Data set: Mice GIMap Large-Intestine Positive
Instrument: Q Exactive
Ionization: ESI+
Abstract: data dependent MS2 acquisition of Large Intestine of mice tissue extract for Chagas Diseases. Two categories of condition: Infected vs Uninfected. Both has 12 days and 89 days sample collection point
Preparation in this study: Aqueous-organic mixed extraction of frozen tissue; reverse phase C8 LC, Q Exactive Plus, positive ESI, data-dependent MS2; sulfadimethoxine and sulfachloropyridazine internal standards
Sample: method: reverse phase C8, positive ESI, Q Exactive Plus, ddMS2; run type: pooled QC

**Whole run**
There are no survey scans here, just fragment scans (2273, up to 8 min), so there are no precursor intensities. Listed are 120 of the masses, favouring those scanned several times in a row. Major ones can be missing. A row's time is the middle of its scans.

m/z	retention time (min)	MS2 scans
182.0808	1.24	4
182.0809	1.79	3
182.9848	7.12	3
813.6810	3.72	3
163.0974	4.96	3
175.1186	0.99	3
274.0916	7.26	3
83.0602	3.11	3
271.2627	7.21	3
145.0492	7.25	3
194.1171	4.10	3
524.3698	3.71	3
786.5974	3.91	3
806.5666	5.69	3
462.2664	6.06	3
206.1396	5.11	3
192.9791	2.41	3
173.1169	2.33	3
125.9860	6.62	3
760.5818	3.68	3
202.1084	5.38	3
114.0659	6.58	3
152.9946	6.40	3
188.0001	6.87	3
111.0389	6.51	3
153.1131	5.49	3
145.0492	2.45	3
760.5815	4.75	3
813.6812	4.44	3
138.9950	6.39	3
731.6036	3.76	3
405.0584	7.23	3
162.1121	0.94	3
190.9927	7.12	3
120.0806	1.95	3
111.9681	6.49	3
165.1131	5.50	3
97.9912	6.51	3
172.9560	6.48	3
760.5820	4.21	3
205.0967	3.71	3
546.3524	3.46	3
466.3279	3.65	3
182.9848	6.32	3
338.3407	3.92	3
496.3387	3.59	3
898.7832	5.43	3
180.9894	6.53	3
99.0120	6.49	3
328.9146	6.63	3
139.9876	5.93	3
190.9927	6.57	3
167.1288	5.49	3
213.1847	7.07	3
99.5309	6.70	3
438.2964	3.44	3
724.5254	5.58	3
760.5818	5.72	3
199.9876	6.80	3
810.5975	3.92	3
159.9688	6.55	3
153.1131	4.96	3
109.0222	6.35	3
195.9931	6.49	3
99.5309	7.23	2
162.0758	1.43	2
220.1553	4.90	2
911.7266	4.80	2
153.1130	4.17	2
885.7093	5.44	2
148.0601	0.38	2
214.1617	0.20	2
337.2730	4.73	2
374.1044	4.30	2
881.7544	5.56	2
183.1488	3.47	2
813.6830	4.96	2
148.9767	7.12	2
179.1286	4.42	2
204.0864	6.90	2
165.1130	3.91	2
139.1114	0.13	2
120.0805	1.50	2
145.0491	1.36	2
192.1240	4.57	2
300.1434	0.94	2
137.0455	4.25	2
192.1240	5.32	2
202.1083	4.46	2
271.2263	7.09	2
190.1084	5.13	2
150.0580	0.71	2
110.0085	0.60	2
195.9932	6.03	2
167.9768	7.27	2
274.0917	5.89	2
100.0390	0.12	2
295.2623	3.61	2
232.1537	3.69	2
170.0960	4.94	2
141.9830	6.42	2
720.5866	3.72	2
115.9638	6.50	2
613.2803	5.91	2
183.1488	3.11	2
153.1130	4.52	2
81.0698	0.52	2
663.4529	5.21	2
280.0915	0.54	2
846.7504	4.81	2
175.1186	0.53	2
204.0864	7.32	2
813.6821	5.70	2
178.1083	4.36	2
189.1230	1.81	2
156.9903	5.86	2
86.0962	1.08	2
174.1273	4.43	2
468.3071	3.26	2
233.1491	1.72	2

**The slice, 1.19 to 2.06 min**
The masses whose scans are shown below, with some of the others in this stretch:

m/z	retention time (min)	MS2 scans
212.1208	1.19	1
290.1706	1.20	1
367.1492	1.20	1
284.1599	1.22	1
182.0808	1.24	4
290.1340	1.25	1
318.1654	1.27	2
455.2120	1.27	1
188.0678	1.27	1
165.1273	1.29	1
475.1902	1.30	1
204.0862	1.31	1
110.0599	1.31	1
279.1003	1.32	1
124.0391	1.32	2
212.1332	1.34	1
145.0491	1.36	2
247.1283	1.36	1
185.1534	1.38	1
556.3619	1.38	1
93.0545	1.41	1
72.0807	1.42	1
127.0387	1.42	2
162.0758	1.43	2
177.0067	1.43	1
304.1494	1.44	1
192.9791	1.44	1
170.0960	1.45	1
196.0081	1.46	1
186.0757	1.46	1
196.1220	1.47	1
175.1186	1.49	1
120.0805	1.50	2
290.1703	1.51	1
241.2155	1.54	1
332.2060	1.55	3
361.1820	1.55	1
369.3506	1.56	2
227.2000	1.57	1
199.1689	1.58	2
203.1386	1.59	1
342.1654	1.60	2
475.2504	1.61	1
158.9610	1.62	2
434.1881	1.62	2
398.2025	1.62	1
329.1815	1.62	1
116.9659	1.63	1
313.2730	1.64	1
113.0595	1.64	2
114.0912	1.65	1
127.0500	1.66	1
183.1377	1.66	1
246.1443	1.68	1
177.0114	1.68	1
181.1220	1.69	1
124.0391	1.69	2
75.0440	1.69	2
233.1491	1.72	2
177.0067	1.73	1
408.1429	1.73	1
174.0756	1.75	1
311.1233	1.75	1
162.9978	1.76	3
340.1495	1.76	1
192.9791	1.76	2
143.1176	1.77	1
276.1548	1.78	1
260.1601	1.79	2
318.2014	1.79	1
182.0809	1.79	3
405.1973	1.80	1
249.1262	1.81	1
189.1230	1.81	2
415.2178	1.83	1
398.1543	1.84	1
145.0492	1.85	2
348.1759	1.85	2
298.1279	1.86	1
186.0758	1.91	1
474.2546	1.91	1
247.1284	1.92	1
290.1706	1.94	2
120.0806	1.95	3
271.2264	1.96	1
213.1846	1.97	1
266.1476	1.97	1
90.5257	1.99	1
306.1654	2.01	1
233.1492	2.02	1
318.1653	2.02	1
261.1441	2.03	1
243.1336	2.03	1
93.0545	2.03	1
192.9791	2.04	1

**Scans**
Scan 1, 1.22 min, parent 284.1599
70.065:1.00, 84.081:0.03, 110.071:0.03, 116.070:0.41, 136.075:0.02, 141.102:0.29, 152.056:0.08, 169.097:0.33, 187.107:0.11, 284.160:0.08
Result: Likely Pro-Ala-Pro, CC(NC(=O)C1CCCN1)C(=O)N1CCCC1C(=O)O or a close isomer (C13H21N3O4, [M+H]+).
Peak formulas, by exact mass: 284.160: precursor | 187.107: C8H15N2O3+ loss of C5H7NO | 169.097: C8H13N2O2+ loss of C5H9NO2 | 141.102: C7H13N2O+ loss of C6H9NO3 | 116.070: C5H10NO2+ loss of C8H12N2O2 | 70.065: C4H8N+

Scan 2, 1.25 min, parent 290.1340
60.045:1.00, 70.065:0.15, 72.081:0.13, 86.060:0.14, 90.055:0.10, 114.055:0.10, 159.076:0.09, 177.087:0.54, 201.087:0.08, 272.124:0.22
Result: Likely formula C11H19N3O6 ([M+H]+, ion C11H20N3O6+).
Chance of each structure for C11H19N3O6 [M+H]+: CC(=O)NC(C)C(=O)NC(CO)C(=O)NC(C)C(=O)O (in silico), p=0.22 | other, p=0.78
Peak formulas, by exact mass: 272.124: C11H18N3O5+ loss of H2O | 201.087: C8H13N2O4+ loss of C3H7NO2 | 177.087: C6H13N2O4+ loss of C5H7NO2 | 159.076: C6H11N2O3+ loss of C5H9NO3 | 114.055: C5H8NO2+ loss of C6H12N2O4 | 90.055: C3H8NO2+ | 86.060: C4H8NO+ | 72.081: C4H10N+ | 70.065: C4H8N+ | 60.045: C2H6NO+

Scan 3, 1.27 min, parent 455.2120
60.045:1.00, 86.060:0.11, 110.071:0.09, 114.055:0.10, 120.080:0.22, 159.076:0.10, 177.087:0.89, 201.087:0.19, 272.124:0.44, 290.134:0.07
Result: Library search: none. Tentative formulas, best first: C20H31N4O8+ 0.18. Small ions: 159.076 C6H11N2O3+, 120.080 C8H10N+, 114.055 C5H8NO2+, 110.071 C5H8N3+, 86.060 C4H8NO+, 60.045 C2H6NO+. Possible markers: 120.080 (phenylalanine immonium).

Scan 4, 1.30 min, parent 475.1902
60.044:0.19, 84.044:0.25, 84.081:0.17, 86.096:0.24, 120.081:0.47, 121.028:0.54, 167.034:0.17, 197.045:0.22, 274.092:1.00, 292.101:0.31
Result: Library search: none. Tentative formulas, best first: C20H31N2O11+ 0.23. Small ions: 120.081 C8H10N+, 86.096 C5H12N+, 84.081 C5H10N+, 84.044 C4H6NO+, 60.044 C2H6NO+. Possible markers: 120.081 (phenylalanine immonium), 86.096 (leucine or isoleucine immonium), 84.081 (lysine or pipecolate immonium).

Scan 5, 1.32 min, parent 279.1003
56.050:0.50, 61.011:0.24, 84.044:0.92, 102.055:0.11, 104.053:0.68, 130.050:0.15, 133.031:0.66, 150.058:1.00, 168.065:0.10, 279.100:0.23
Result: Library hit: gamma-Glutamylmethionine; C10H18N2O5S; [M+H]+; C(O)(CCC(N)C(=O)O)=NC(CCSC)C(=O)O.
Peak formulas, by exact mass: 279.100: precursor | 168.065: C8H10NO3+ | 150.058: C5H12NO2S+ loss of C5H7NO3 | 133.031: C5H9O2S+ (*C(CCSC)C(=O)O) | 130.050: C5H8NO3+ loss of C5H11NO2S | 104.053: C4H10NS+ loss of C6H9NO5 | 102.055: C4H8NO2+ (*CCC(N)C(=O)O) | 84.044: C4H6NO+ loss of C6H13NO4S | 61.011: C2H5S+ | 56.050: C3H6N+

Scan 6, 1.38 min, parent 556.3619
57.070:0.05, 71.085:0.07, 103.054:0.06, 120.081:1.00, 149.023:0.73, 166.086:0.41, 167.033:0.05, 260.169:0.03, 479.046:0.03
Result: Ion formula probably C33H50NO6+.
Peak formulas, by exact mass: 167.033: C8H7O4+ | 166.086: C9H12NO2+ | 149.023: C8H5O3+ | 120.081: C8H10N+ | 103.054: C8H7+ | 71.085: C5H11+ | 57.070: C4H9+

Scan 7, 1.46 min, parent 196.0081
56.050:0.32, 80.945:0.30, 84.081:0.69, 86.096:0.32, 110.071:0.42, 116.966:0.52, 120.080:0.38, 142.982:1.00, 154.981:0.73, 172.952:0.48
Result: Reads as metal adduct ion.

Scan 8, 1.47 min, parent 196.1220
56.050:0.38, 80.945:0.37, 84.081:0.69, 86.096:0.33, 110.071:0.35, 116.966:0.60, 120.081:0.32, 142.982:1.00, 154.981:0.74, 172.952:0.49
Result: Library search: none. No formula scored well. Small ions: 120.081 C8H10N+, 86.096 C5H12N+. Possible markers: 120.081 (phenylalanine immonium), 86.096 (leucine or isoleucine immonium).

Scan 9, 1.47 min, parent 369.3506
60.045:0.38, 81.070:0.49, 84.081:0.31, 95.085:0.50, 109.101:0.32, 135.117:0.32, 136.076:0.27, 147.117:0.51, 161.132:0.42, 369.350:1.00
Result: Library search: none. No formula scored well. Small ions: 161.132 C12H17+, 147.117 C11H15+, 136.076 C8H10NO+, 135.117 C10H15+, 109.101 C8H13+, 95.085 C7H11+, 84.081 C5H10N+, 81.070 C6H9+, 60.045 C2H6NO+. Possible markers: 136.076 (tyrosine immonium), 84.081 (lysine or pipecolate immonium).

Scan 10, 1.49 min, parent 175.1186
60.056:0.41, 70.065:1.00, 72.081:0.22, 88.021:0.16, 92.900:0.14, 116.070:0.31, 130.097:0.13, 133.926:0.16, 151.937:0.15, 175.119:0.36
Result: [M+H]+ of C6H14N4O2; best candidate, uncertain: Arginine, NC(N)=NCCCC(N)C(=O)O. Class: Carboxylic acids and derivatives.
Chance of each structure for C6H14N4O2 [M+H]+: Arginine, NC(N)=NCCCC(N)C(=O)O, p=0.65 | other, p=0.35
Peak formulas, by exact mass: 175.119: precursor | 130.097: C5H12N3O+ loss of CH3NO | 116.070: C5H10NO2+ loss of CH5N3 | 72.081: C4H10N+ loss of C2H5N3O2 | 70.065: C4H8N+ loss of C2H7N3O2

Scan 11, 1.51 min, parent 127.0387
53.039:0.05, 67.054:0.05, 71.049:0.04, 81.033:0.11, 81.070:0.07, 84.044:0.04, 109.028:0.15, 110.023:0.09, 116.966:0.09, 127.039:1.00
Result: Composition C6H7O3+; not identified further.

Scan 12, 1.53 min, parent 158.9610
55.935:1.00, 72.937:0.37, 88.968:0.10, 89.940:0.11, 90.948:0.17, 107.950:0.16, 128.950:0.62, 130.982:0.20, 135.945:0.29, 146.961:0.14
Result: Probably not a sample metabolite as such: iron adduct ion, FeC3H5NO3+.

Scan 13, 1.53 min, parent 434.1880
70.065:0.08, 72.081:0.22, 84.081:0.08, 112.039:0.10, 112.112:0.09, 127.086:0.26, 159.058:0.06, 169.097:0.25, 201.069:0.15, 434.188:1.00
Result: Likely formula C17H31N5O4S2 ([M+H]+, ion C17H32N5O4S2+).
Peak formulas, by exact mass: 434.188: precursor | 169.097: C8H13N2O2+ | 159.058: C6H11N2OS+ | 127.086: C6H11N2O+ | 112.112: C7H14N+ | 112.039: C5H6NO2+ | 84.081: C5H10N+ | 72.081: C4H10N+ | 70.065: C4H8N+

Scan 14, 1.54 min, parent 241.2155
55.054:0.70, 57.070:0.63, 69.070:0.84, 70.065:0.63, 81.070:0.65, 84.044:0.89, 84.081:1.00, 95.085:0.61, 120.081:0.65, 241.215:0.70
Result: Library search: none. No formula scored well. Small ions: 95.085 C7H11+, 81.070 C6H9+, 69.070 C5H9+, 57.070 C4H9+, 55.054 C4H7+.

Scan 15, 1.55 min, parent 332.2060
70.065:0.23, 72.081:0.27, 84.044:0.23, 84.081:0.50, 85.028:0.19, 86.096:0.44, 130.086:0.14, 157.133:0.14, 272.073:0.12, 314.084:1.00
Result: Likely formula C16H29NO6 ([M+H]+, ion C16H30NO6+).
Chance of each structure for C16H29NO6 [M+H]+: 3-hydroxyundecanoyl glutamic acid, CCCCCCCCC(O)CC(=O)NC(CCC(=O)O)C(=O)O (in silico), p=0.16 | other, p=0.84
Peak formulas, by exact mass: 130.086: C6H12NO2+ | 86.096: C5H12N+ | 85.028: C4H5O2+ | 84.081: C5H10N+ | 84.044: C4H6NO+ | 72.081: C4H10N+ | 70.065: C4H8N+

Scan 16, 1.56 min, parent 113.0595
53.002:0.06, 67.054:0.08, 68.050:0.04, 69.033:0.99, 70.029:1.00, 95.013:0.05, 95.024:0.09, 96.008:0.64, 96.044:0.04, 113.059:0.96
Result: Composition C6H9O2+; not identified further.

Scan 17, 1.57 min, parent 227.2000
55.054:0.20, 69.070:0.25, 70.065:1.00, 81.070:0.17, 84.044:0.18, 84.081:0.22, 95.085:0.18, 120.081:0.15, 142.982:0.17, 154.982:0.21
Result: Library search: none. No formula scored well. Small ions: 95.085 C7H11+, 81.070 C6H9+, 69.070 C5H9+, 55.054 C4H7+.

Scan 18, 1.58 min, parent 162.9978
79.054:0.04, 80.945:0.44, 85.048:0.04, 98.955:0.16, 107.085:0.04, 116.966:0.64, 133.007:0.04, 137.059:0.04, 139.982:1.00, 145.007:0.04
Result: Reads as inorganic or metal-containing ion. This scan alone may not settle the call.

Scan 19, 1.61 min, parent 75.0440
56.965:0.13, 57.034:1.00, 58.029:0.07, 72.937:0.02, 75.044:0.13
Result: Likely formula C3H6O2 ([M+H]+, ion C3H7O2+).
Chance of each structure: propionate, CCC(=O)O as [M+H]+, p=0.21 | Reuterin, O=CCCO as [M+H]+, p=0.13 | Hydroxyacetone, CC(=O)CO as [M+H]+, p=0.11 | Glycerol, OCC(O)CO as [M+H-H2O]+, p=0.05 | other, p=0.50
Peak formulas, by exact mass: 75.044: precursor | 57.034: C3H5O+ loss of H2O

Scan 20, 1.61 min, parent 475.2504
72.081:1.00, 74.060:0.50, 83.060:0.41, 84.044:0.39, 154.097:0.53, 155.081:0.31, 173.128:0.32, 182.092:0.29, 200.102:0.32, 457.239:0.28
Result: Tentatively CC(NC(=O)C(N)CCC(N)=O)C(=O)NC(C(=O)NC(C(=O)NCC(=O)O)C(C)C)C(C)O or a related isomer (C19H34N6O8, [M+H]+).
Chance of each structure for C19H34N6O8 [M+H]+: CC(NC(=O)C(N)CCC(N)=O)C(=O)NC(C(=O)NC(C(=O)NCC(=O)O)C(C)C)C(C)O, p=0.29 | other, p=0.71
Peak formulas, by exact mass: 457.239: C19H33N6O7+ loss of H2O | 200.102: C8H14N3O3+ | 182.092: C8H12N3O2+ | 173.128: C8H17N2O2+ | 155.081: C7H11N2O2+ | 154.097: C7H12N3O+ | 84.044: C4H6NO+ | 83.060: C4H7N2+ | 74.060: C3H8NO+ | 72.081: C4H10N+

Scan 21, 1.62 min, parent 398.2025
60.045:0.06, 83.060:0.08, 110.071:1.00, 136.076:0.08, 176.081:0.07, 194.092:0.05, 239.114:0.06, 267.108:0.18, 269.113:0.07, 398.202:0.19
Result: Likely formula C17H27N5O6 ([M+H]+, ion C17H28N5O6+).
Chance of each structure for C17H27N5O6 [M+H]+: CCC(C)C(NC(=O)C(CCC(=O)O)NC(=O)C(N)Cc1cnc[nH]1)C(=O)O, p=0.08 | CC(C)CC(NC(=O)C(CCC(=O)O)NC(=O)C(N)Cc1cnc[nH]1)C(=O)O, p=0.06 | other, p=0.86
Peak formulas, by exact mass: 398.202: precursor | 269.113: C12H17N2O5+ loss of C5H11N3O | 267.108: C11H15N4O4+ loss of C6H13NO2 | 239.114: C10H15N4O3+ loss of C7H13NO3 | 194.092: C9H12N3O2+ | 176.081: C9H10N3O+ | 136.076: C8H10NO+ | 110.071: C5H8N3+ | 83.060: C4H7N2+ | 60.045: C2H6NO+

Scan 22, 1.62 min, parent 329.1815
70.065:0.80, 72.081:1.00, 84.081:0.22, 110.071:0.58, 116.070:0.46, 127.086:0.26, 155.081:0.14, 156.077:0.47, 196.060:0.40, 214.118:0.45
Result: Tentatively Val-Asn-Pro, CC(C)C(N)C(=O)NC(CC(N)=O)C(=O)N1CCCC1C(=O)O or a related isomer (C14H24N4O5, [M+H]+).
Chance of each structure for C14H24N4O5 [M+H]+: Val-Asn-Pro, CC(C)C(N)C(=O)NC(CC(N)=O)C(=O)N1CCCC1C(=O)O, p=0.38 | other, p=0.62
Peak formulas, by exact mass: 214.118: C9H16N3O3+ loss of C5H9NO2 | 196.060: C9H10NO4+ loss of C5H15N3O | 156.077: C6H10N3O2+ loss of C8H15NO3 | 155.081: C7H11N2O2+ loss of C7H14N2O3 | 127.086: C6H11N2O+ | 116.070: C5H10NO2+ | 110.071: C5H8N3+ | 84.081: C5H10N+ | 72.081: C4H10N+ | 70.065: C4H8N+

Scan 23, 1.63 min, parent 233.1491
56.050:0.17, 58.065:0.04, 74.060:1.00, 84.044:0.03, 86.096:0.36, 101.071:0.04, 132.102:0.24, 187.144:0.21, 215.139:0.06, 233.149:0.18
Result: Likely formula C10H20N2O4 ([M+H]+, ion C10H21N2O4+).
Peak formulas, by exact mass: 233.149: precursor | 215.139: C10H19N2O3+ loss of H2O | 187.144: C9H19N2O2+ loss of CH2O2 | 132.102: C6H14NO2+ loss of C4H7NO2 | 86.096: C5H12N+ loss of C5H9NO4 | 74.060: C3H8NO+ loss of C7H13NO3 | 58.065: C3H8N+ loss of C7H13NO4 | 56.050: C3H6N+ loss of C7H15NO4

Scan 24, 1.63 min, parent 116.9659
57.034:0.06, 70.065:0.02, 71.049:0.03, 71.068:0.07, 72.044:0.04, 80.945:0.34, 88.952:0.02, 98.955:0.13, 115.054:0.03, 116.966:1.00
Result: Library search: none. No formula scored well. Losses from the precursor: H2O to 98.955, 2 H2O to 80.945.

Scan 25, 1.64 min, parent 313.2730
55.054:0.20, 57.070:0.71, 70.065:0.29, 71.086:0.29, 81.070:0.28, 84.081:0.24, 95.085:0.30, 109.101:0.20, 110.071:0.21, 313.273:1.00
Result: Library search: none. No formula scored well. Small ions: 110.071 C5H8N3+, 109.101 C8H13+, 95.085 C7H11+, 84.081 C5H10N+, 81.070 C6H9+, 71.086 C5H11+, 70.065 C4H8N+, 57.070 C4H9+, 55.054 C4H7+. Possible markers: 110.071 (histidine immonium), 84.081 (lysine or pipecolate immonium), 70.065 (proline immonium).

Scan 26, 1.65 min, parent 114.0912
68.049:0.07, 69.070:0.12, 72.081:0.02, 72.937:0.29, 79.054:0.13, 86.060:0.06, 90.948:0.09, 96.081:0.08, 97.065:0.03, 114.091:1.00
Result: Likely formula C6H11NO ([M+H]+, ion C6H12NO+).
Chance of each structure: Caprolactam, OC1=NCCCCC1 as [M+H]+, p=0.06 | Aminocaproic acid, NCCCCCC(=O)O as [M+H-H2O]+, p=0.04 | Leucine, CC(C)CC(N)C(=O)O as [M+H-H2O]+, p=0.04 | 3-iminohexan-2-one, CCCC(=N)C(C)=O as [M+H]+, p=0.03 | other, p=0.83
Peak formulas, by exact mass: 114.091: precursor | 97.065: C6H9O+ loss of NH3 | 96.081: C6H10N+ loss of H2O | 86.060: C4H8NO+ loss of C2H4 | 79.054: C6H7+ loss of H2O + NH3 | 72.081: C4H10N+ loss of C2H2O | 69.070: C5H9+ loss of CH3NO | 68.049: C4H6N+ loss of C2H6O

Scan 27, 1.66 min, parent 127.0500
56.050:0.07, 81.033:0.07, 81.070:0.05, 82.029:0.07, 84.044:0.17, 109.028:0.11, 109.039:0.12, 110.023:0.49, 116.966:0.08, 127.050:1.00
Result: Formula C5H6N2O2, ion [M+H]+. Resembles Thymine (Oc1nc(O)ncc1C) but not peak for peak; possibly an isomer.
Peak formulas, by exact mass: 127.050: precursor | 110.023: C5H4NO2+ loss of NH3 | 109.039: C5H5N2O+ loss of H2O | 84.044: C4H6NO+ loss of HNCO | 82.029: C4H4NO+ loss of CH3NO | 56.050: C3H6N+ loss of C2HNO2

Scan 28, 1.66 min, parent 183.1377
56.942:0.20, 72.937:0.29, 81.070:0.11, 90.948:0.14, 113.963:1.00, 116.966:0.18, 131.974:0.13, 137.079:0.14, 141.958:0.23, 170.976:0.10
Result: Ion formula probably C11H19O2+. May be an in-source fragment. Much of the strong signal is not assigned to this ion.

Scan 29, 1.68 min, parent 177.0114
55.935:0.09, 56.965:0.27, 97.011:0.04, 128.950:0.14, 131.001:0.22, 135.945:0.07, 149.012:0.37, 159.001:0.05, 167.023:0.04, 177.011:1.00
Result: Composition C8H5N2OS+; not identified further. May be an in-source fragment. Much of the strong signal is not assigned to this ion.

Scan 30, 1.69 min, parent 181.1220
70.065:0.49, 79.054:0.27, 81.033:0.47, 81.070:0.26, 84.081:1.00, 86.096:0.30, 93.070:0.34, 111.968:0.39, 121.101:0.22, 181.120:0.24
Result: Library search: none. No formula scored well. Losses from the precursor: C2H4O2 to 121.101. Small ions: 121.101 C9H13+, 93.070 C7H9+, 86.096 C5H12N+, 81.070 C6H9+, 81.033 C5H5O+, 79.054 C6H7+. Possible markers: 86.096 (leucine or isoleucine immonium).

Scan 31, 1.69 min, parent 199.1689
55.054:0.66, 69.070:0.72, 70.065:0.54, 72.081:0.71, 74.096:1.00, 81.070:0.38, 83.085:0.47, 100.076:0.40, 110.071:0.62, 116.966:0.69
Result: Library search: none. No formula scored well. Small ions: 83.085 C6H11+, 81.070 C6H9+, 69.070 C5H9+, 55.054 C4H7+.

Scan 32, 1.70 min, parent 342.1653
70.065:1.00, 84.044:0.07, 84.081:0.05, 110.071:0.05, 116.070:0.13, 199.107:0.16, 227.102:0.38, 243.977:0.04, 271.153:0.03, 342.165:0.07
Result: Likely Pro-Glu-Pro, O=C(O)CCC(NC(=O)C1CCCN1)C(=O)N1CCCC1C(=O)O or a close isomer (C15H23N3O6, [M+H]+).
Peak formulas, by exact mass: 342.165: precursor | 227.102: C10H15N2O4+ loss of C5H9NO2 | 199.107: C9H15N2O3+ loss of C6H9NO3 | 116.070: C5H10NO2+ | 110.071: C5H8N3+ | 84.081: C5H10N+ | 84.044: C4H6NO+ | 70.065: C4H8N+

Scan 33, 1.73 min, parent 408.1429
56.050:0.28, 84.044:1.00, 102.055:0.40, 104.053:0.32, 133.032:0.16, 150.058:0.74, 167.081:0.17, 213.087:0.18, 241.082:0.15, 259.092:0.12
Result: Tentatively Glu-Glu-Met, CSCCC(NC(=O)C(CCC(=O)O)NC(=O)C(N)CCC(=O)O)C(=O)O or a related isomer (C15H25N3O8S, [M+H]+).
Chance of each structure for C15H25N3O8S [M+H]+: Glu-Glu-Met, CSCCC(NC(=O)C(CCC(=O)O)NC(=O)C(N)CCC(=O)O)C(=O)O, p=0.32 | other, p=0.68
Peak formulas, by exact mass: 259.092: C10H15N2O6+ loss of C5H11NO2S | 241.082: C10H13N2O5+ loss of C5H13NO3S | 213.087: C9H13N2O4+ loss of C6H13NO4S | 167.081: C8H11N2O2+ | 150.058: C5H12NO2S+ | 133.032: C5H9O2S+ | 104.053: C4H10NS+ | 102.055: C4H8NO2+ | 84.044: C4H6NO+ | 56.050: C3H6N+

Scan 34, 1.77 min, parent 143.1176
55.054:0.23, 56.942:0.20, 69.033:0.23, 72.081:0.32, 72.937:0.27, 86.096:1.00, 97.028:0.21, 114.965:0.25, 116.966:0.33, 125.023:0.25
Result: Composition C7H15N2O+; not identified further.

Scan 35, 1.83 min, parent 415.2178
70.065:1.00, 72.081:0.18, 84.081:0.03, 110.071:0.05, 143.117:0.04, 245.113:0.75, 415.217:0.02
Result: Likely formula C18H30N4O7 ([M+H]+, ion C18H31N4O7+).
Chance of each structure for C18H30N4O7 [M+H]+: CC(C)CC(N)C(=O)NCC(=O)N1CCCC1C(=O)NC(CCC(=O)O)C(=O)O (in silico), p=0.06 | CCC(C)C(N)C(=O)NCC(=O)N1CCCC1C(=O)NC(CCC(=O)O)C(=O)O (in silico), p=0.04 | other, p=0.90
Peak formulas, by exact mass: 415.217: precursor | 245.113: C10H17N2O5+ loss of C8H14N2O2 | 143.117: C7H15N2O+ | 110.071: C5H8N3+ | 72.081: C4H10N+ | 70.065: C4H8N+

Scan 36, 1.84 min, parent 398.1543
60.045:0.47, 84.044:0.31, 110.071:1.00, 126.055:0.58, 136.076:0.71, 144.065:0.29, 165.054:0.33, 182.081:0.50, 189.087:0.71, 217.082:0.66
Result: Likely formula C17H23N3O8 ([M+H]+, ion C17H24N3O8+).
Peak formulas, by exact mass: 217.082: C8H13N2O5+ loss of C9H11NO3 | 189.087: C7H13N2O4+ | 182.081: C9H12NO3+ | 165.054: C9H9O3+ | 144.065: C6H10NO3+ | 136.076: C8H10NO+ | 126.055: C6H8NO2+ | 110.071: C5H8N3+ | 84.044: C4H6NO+ | 60.045: C2H6NO+

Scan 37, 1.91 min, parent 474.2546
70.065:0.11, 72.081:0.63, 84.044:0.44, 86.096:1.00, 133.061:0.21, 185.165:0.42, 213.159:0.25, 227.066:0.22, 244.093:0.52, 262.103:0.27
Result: Likely formula C20H35N5O8 ([M+H]+, ion C20H36N5O8+).
Peak formulas, by exact mass: 262.103: C9H16N3O6+ | 244.093: C9H14N3O5+ | 227.066: C9H11N2O5+ | 213.159: C11H21N2O2+ | 185.165: C10H21N2O+ | 133.061: C4H9N2O3+ | 86.096: C5H12N+ | 84.044: C4H6NO+ | 72.081: C4H10N+ | 70.065: C4H8N+

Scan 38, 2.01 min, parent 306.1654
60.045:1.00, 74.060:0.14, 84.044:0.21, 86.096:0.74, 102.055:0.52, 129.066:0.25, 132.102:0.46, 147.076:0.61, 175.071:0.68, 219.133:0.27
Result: Tentatively Ser-Ser-Ile, CCC(C)C(NC(=O)C(CO)NC(=O)C(N)CO)C(=O)O or a related isomer (C12H23N3O6, [M+H]+). Class: Polypeptides.
Peak formulas, by exact mass: 219.133: C9H19N2O4+ loss of C3H5NO2 | 175.071: C6H11N2O4+ loss of C6H13NO2 | 147.076: C5H11N2O3+ loss of C7H13NO3 | 132.102: C6H14NO2+ loss of C6H10N2O4 | 129.066: C5H9N2O2+ loss of C7H15NO4 | 102.055: C4H8NO2+ | 86.096: C5H12N+ | 84.044: C4H6NO+ | 74.060: C3H8NO+ | 60.045: C2H6NO+

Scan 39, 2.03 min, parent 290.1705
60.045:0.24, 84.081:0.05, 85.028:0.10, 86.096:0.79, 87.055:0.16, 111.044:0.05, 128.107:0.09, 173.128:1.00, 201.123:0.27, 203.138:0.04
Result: Level 3: related to the [M+H]+ ion of Ser-Ile, CCC(C)C(NC(=O)C(N)CO)C(=O)O, with +C3H5NO (+71.0371 Da). So [M+H]+ of C12H23N3O5. The formula is firmer than the structure.
Peak formulas, by exact mass: 203.138: C9H19N2O3+ loss of C3H5NO2 | 201.123: C9H17N2O3+ loss of C3H7NO2 | 173.128: C8H17N2O2+ loss of C4H7NO3 | 128.107: C7H14NO+ loss of C5H10N2O4 | 87.055: C3H7N2O+ | 86.096: C5H12N+ | 84.081: C5H10N+ | 60.045: C2H6NO+

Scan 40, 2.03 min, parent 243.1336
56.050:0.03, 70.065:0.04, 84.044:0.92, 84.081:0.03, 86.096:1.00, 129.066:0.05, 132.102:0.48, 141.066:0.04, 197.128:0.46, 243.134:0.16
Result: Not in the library, but it fragments like Pyroglutamylvaline (CC(C)C(NC(=O)C1CCC(=O)N1)C(=O)O) offset by +14.0157 = +CH2. So [M+H]+ of C11H18N2O4. Probably one more CH2 (methylated form or homolog); the site is not known. The formula is firmer than the structure.
Peak formulas, by exact mass: 243.134: precursor | 197.128: C10H17N2O2+ loss of CH2O2 | 132.102: C6H14NO2+ loss of C5H5NO2 | 129.066: C5H9N2O2+ loss of C6H10O2 | 86.096: C5H12N+ loss of C6H7NO4 | 84.081: C5H10N+ loss of C6H9NO4 | 84.044: C4H6NO+ loss of C7H13NO3 | 70.065: C4H8N+ loss of C7H11NO4 | 56.050: C3H6N+ loss of C8H13NO4

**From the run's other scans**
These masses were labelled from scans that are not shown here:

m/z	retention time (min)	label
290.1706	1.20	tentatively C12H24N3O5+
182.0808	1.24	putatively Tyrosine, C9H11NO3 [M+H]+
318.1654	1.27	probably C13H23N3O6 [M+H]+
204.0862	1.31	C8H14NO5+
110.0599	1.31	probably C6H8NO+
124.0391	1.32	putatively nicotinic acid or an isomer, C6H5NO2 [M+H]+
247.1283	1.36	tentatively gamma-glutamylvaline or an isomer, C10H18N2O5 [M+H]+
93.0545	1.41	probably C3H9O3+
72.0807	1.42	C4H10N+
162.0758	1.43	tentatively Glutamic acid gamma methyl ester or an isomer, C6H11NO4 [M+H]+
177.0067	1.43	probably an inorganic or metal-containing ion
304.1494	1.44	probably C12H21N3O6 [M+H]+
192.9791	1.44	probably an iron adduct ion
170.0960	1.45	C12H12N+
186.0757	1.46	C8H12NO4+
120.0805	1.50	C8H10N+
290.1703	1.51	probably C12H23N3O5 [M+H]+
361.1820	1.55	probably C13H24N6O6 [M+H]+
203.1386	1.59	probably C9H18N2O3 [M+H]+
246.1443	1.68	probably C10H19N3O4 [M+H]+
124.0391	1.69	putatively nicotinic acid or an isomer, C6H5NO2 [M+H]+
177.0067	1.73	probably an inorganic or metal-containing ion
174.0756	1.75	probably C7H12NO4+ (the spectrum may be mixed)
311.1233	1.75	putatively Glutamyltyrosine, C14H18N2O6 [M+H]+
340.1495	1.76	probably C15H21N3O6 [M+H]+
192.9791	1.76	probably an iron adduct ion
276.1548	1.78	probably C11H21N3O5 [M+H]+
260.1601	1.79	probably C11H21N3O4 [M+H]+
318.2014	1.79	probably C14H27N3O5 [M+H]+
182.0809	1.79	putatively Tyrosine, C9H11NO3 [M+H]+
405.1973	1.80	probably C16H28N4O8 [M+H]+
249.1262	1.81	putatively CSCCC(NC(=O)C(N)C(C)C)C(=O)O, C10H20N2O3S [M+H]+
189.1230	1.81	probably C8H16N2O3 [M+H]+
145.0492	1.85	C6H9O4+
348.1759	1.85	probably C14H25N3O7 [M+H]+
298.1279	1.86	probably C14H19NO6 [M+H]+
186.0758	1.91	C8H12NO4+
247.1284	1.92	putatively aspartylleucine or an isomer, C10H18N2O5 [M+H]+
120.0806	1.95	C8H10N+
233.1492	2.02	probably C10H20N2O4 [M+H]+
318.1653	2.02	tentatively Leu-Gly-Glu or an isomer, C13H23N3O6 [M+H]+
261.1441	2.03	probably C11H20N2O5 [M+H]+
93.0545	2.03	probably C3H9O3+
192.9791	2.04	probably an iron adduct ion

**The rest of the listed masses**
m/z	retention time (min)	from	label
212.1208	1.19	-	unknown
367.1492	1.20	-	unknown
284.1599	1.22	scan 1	likely Pro-Ala-Pro or an isomer, C13H21N3O4 [M+H]+
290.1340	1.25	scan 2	probably C11H19N3O6 [M+H]+
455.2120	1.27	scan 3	unknown
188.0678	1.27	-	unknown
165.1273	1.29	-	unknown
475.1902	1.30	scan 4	unknown
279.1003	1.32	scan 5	putatively gamma-Glutamylmethionine, C10H18N2O5S [M+H]+
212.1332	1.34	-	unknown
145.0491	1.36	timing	probably [M+H-NH3]+ of the molecule that gives 162.0758 (tentatively Glutamic acid gamma methyl ester or an isomer)
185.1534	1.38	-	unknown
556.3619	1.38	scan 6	tentatively C33H50NO6+
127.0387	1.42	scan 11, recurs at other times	probably C6H7O3+ (perhaps background, or a peak's tail)
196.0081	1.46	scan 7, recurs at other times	probably a metal adduct ion (perhaps background, or a peak's tail)
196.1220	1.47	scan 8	unknown
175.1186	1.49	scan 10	tentatively Arginine, C6H14N4O2 [M+H]+
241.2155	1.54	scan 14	unknown
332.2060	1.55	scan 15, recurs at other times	probably C16H29NO6 [M+H]+ (perhaps background, or a peak's tail)
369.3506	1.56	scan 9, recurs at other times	unknown (perhaps background, or a peak's tail)
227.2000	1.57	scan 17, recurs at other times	unknown (perhaps background, or a peak's tail)
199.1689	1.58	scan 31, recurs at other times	unknown (perhaps background, or a peak's tail)
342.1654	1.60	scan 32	likely Pro-Glu-Pro or an isomer, C15H23N3O6 [M+H]+
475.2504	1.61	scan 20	tentatively CC(NC(=O)C(N)CCC(N)=O)C(=O)NC(C(=O)NC(C(=O)NCC(=O)O)C(C)C)C(C)O or an isomer, C19H34N6O8 [M+H]+
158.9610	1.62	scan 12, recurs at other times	probably an iron adduct ion (perhaps background, or a peak's tail)
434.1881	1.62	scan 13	probably C17H31N5O4S2 [M+H]+
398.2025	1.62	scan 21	probably C17H27N5O6 [M+H]+
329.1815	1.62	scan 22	tentatively Val-Asn-Pro or an isomer, C14H24N4O5 [M+H]+
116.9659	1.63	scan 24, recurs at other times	unknown (perhaps background, or a peak's tail)
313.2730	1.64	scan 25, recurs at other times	unknown (perhaps background, or a peak's tail)
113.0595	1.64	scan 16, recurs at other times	probably C6H9O2+ (perhaps background, or a peak's tail)
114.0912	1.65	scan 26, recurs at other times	probably C6H11NO [M+H]+ (perhaps background, or a peak's tail)
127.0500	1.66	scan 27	tentatively Thymine or an isomer, C5H6N2O2 [M+H]+
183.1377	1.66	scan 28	tentatively C11H19O2+ (the spectrum may be mixed)
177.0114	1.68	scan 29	probably C8H5N2OS+ (the spectrum may be mixed)
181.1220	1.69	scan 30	unknown
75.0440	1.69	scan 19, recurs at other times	probably C3H6O2 [M+H]+ (perhaps background, or a peak's tail)
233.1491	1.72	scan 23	probably C10H20N2O4 [M+H]+
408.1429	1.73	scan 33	tentatively Glu-Glu-Met or an isomer, C15H25N3O8S [M+H]+
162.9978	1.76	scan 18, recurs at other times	probably an inorganic or metal-containing ion (perhaps background, or a peak's tail)
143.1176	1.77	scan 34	probably C7H15N2O+
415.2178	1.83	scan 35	probably C18H30N4O7 [M+H]+
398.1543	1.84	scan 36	probably C17H23N3O8 [M+H]+
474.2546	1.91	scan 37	probably C20H35N5O8 [M+H]+
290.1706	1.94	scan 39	probably C12H23N3O5 [M+H]+
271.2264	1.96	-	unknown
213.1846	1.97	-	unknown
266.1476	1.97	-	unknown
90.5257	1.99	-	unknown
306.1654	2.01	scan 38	tentatively Ser-Ser-Ile or an isomer, C12H23N3O6 [M+H]+
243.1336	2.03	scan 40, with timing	probably [M+H-H2O]+ of the molecule that gives 261.1441 (C11H20N2O5)

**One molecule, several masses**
- At 1.43 min, 2 masses probably come from one molecule, tentatively Glutamic acid gamma methyl ester or an isomer (C6H11NO4): 162.0758 [M+H]+ and 145.0491 [M+H-NH3]+.
- At 2.03 min, 2 masses probably come from one molecule, C11H20N2O5: 261.1441 [M+H]+ and 243.1336 [M+H-H2O]+.